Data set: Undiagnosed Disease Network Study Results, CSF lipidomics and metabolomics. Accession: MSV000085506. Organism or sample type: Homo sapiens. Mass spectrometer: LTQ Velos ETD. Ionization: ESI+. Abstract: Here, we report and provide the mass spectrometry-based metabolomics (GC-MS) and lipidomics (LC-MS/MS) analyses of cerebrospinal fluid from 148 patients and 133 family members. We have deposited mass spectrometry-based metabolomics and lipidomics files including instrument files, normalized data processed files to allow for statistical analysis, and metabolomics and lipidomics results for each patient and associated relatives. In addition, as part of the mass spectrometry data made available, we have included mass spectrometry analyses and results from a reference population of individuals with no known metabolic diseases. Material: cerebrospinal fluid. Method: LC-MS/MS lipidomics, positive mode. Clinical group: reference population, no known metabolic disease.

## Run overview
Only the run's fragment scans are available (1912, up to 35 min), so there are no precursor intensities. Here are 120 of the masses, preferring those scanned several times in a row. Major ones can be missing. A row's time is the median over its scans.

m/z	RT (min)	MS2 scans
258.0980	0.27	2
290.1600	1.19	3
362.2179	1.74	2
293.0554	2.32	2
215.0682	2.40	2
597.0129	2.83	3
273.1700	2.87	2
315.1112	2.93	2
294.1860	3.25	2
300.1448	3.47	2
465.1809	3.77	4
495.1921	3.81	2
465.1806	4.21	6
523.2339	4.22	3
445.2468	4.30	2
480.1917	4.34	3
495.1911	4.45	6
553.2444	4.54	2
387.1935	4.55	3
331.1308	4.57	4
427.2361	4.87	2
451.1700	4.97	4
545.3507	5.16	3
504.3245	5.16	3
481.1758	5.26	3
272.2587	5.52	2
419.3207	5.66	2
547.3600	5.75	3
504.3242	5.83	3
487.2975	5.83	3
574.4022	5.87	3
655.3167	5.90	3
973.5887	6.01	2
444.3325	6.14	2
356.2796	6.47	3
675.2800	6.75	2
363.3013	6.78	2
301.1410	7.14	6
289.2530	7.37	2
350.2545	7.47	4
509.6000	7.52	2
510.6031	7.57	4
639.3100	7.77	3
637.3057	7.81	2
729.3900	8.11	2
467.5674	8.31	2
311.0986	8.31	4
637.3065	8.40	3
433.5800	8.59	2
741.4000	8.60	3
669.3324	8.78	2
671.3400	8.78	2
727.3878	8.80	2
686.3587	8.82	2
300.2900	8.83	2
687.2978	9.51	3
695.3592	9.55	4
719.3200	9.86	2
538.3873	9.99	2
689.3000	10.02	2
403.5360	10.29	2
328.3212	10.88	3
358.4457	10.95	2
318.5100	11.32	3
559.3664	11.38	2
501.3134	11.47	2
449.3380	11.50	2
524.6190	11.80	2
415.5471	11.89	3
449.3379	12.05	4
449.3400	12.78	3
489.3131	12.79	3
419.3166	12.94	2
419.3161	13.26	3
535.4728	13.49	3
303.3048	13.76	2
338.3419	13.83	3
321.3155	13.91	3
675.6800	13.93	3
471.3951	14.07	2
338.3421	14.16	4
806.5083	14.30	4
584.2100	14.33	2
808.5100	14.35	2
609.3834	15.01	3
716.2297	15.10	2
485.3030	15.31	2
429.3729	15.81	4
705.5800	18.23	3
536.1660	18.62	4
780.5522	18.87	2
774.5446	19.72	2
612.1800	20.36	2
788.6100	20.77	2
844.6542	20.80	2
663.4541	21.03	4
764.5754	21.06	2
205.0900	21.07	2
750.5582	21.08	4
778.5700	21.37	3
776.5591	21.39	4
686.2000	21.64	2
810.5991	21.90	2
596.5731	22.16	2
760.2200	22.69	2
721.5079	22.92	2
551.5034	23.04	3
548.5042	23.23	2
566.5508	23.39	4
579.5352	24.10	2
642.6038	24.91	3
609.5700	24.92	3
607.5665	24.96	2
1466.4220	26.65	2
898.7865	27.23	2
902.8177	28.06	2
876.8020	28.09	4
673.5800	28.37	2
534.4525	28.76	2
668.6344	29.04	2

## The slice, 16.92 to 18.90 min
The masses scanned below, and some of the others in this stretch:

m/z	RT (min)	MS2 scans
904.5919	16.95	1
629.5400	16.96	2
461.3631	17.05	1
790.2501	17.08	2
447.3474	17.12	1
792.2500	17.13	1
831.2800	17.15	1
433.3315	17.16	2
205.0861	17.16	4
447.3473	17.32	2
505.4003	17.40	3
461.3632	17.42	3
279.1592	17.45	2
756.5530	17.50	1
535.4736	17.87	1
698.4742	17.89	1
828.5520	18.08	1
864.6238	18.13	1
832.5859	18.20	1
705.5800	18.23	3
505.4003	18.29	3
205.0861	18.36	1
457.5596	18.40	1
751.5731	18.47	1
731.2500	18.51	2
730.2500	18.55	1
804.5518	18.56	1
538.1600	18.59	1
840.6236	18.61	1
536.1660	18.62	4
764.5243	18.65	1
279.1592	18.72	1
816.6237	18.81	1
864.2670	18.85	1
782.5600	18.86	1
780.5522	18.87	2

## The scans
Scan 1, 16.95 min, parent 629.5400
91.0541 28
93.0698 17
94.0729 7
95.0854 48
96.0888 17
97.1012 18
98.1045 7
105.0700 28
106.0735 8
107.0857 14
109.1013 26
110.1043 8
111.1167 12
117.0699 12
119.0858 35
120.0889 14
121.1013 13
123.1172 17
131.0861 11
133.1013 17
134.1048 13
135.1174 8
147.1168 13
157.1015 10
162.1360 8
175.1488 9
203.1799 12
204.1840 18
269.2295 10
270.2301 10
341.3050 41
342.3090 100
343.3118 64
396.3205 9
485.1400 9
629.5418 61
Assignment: By mass alone: 157.1015 C12H13+, 147.1168 C11H15+, 135.1174 C10H15+, 133.1013 C10H13+, 131.0861 C10H11+, 123.1172 C9H15+, 121.1013 C9H13+, 119.0858 C9H11+, 117.0699 C9H9+, 111.1167 C8H15+, 109.1013 C8H13+, 107.0857 C8H11+, 105.0700 C8H9+, 97.1012 C7H13+, 95.0854 C7H11+, 93.0698 C7H9+, 91.0541 C7H7+. Commonly read as 91.0541 (benzyl or tropylium), though other structures fit. Formula: undetermined. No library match.

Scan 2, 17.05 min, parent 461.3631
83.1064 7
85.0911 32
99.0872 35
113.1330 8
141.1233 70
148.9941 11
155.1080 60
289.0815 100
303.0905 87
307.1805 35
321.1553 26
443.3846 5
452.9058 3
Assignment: Ion formula probably C29H49O4+. This scan alone may not settle the call. Much of the strong signal is not assigned to this ion.

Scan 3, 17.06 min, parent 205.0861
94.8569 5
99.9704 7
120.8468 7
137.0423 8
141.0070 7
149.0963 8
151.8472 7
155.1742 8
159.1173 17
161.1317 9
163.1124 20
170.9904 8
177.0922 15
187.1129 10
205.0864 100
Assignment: Ion formula probably C12H13O3+. This scan alone may not settle the call.

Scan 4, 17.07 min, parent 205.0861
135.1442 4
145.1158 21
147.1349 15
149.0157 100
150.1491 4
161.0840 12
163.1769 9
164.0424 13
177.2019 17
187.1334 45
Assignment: Ion formula probably C12H13O3+. Much of the strong signal is not assigned to this ion.

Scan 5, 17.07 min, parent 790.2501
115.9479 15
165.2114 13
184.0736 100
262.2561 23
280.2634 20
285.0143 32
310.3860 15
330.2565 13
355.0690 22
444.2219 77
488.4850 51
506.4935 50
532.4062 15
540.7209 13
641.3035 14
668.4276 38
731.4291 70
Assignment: Likely siloxane background ion. This scan alone may not settle the call. Estimated probability 0.93.

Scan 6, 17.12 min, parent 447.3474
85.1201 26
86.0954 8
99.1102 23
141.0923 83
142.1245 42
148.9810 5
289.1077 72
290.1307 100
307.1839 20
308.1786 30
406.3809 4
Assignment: Ion formula probably C28H47O4+. This scan alone may not settle the call. Much of the strong signal is not assigned to this ion.

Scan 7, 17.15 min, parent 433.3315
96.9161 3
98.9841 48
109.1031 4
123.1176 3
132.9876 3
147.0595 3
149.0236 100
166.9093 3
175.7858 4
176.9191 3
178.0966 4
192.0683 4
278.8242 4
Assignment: Ion formula probably C27H45O4+. Estimated probability 0.58.
Ranked candidates for C27H44O4 [M+H]+:
2-O-decyl 1-O-nonyl benzene-1,2-dicarboxylate, CCCCCCCCCCOC(=O)c1ccccc1C(=O)OCCCCCCCCC (16%)
something else (84%)
Annotated peaks:
149.0236 = C8H5O3+

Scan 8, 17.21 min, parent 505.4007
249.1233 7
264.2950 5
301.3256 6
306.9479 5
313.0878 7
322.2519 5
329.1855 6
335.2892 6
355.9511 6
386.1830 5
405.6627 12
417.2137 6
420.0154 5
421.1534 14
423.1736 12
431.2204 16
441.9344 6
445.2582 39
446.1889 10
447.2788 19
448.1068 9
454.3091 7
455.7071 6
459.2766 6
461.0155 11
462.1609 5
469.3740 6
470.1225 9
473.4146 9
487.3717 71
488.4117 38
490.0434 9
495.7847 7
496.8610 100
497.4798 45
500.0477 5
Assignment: Ion formula probably C30H53N2O4+. This scan alone may not settle the call. Much of the strong signal is not assigned to this ion.

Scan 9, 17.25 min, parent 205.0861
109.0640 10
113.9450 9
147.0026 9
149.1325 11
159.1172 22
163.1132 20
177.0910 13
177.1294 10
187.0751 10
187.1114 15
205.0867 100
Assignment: Ion formula probably C12H13O3+. This scan alone may not settle the call.

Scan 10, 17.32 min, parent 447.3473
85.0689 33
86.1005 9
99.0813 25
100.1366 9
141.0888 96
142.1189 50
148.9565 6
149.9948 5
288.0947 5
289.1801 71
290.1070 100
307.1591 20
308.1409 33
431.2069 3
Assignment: Ion formula probably C28H47O4+. Much of the strong signal is not assigned to this ion.

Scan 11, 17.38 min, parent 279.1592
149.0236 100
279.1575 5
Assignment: Likely formula C16H22O4 ([M+H]+, ion C16H23O4+). This scan alone may not settle the call. Estimated probability 0.76.
Ranked candidates for C16H22O4 [M+H]+:
Dibutyl phthalate, CCCCOC(=O)c1ccccc1C(=O)OCCCC (27%)
Diisobutyl phthalate, CC(C)COC(=O)c1ccccc1C(=O)OCC(C)C (5%)
Octyl hydrogen phthalate, CCCCCCCCOC(=O)c1ccccc1C(=O)O (5%)
something else (63%)
Annotated peaks:
149.0236 = C8H5O3+ loss of C8H18O
279.1575 = precursor

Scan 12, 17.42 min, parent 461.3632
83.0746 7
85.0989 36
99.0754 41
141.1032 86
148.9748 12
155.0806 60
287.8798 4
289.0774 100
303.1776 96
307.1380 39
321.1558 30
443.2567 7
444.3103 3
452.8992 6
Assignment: Composition C29H49O4+; not identified further. This scan alone may not settle the call. Much of the strong signal is not assigned to this ion.

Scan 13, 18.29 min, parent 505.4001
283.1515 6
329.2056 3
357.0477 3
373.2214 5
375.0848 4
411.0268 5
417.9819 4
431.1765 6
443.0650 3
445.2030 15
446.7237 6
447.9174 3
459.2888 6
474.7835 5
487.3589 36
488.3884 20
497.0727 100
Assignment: Ion formula probably C30H53N2O4+. This scan alone may not settle the call. Much of the strong signal is not assigned to this ion.

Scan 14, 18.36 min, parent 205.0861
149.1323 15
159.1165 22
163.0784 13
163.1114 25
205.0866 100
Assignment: Ion formula probably C12H13O3+. This scan alone may not settle the call.

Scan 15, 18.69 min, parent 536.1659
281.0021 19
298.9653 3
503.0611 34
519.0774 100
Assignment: Likely siloxane background ion. This scan alone may not settle the call. Estimated probability 0.93.

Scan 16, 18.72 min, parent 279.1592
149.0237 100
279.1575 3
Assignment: Likely formula C16H22O4 ([M+H]+, ion C16H23O4+). Estimated probability 0.86.
Annotated peaks:
149.0237 = C8H5O3+ loss of C8H18O
279.1575 = precursor

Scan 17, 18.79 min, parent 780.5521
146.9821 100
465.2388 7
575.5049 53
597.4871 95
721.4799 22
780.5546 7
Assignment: Likely formula C42H80NO8P ([M+Na]+, ion C42H80NNaO8P+). Estimated probability 0.83.
Annotated peaks:
146.9821 = C2H5NaO4P+
465.2388 = C23H39NaO6P+
575.5049 = C37H67O4+
721.4799 = C39H71NaO8P+ loss of C3H9N
780.5546 = precursor

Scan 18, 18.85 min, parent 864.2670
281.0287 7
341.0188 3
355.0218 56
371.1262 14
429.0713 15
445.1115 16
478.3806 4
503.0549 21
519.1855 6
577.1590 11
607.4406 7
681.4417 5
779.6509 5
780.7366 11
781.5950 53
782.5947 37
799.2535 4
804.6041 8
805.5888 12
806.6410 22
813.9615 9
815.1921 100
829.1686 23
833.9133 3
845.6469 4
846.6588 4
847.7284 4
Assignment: Likely siloxane background ion. This scan alone may not settle the call. Estimated probability 0.93.

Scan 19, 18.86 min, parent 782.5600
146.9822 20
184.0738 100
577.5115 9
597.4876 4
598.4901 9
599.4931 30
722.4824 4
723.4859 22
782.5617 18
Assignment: Ion formula probably C42H80NNaO8P+. What was isolated is the M+2 isotope of that ion. Estimated probability 0.59.

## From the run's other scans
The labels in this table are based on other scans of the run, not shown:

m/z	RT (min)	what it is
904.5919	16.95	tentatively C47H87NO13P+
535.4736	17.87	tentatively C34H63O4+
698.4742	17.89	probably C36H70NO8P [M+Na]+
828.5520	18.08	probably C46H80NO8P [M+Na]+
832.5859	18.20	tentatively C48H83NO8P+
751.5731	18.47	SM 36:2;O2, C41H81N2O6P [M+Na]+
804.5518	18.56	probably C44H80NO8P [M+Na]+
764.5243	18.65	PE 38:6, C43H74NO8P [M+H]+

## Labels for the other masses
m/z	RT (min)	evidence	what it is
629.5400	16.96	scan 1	unknown
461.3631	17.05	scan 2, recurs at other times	tentatively C29H49O4+ (the spectrum may be mixed) (perhaps background, or a peak's tail)
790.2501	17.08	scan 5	probably a siloxane background ion
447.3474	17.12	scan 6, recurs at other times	tentatively C28H47O4+ (the spectrum may be mixed) (perhaps background, or a peak's tail)
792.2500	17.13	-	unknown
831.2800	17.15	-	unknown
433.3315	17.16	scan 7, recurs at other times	tentatively C27H45O4+ (perhaps background, or a peak's tail)
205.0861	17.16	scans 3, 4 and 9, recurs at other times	tentatively C12H13O3+ (perhaps background, or a peak's tail)
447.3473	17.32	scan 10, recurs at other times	tentatively C28H47O4+ (the spectrum may be mixed) (perhaps background, or a peak's tail)
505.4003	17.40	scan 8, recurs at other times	tentatively C30H53N2O4+ (the spectrum may be mixed) (perhaps background, or a peak's tail)
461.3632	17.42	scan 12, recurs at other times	probably C29H49O4+ (the spectrum may be mixed) (perhaps background, or a peak's tail)
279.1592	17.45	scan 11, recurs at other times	probably C16H22O4 [M+H]+ (perhaps background, or a peak's tail)
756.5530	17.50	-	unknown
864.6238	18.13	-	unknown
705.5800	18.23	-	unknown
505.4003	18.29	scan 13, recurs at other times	tentatively C30H53N2O4+ (the spectrum may be mixed) (perhaps background, or a peak's tail)
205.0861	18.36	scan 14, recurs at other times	tentatively C12H13O3+ (perhaps background, or a peak's tail)
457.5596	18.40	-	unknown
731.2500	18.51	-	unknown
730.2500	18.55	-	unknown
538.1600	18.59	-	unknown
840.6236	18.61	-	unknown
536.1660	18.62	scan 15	probably a siloxane background ion
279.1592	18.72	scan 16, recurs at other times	probably C16H22O4 [M+H]+ (perhaps background, or a peak's tail)
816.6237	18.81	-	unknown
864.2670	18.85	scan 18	probably a siloxane background ion
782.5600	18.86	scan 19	perhaps an isotope peak of C42H80NNaO8P+
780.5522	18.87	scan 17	probably C42H80NO8P [M+Na]+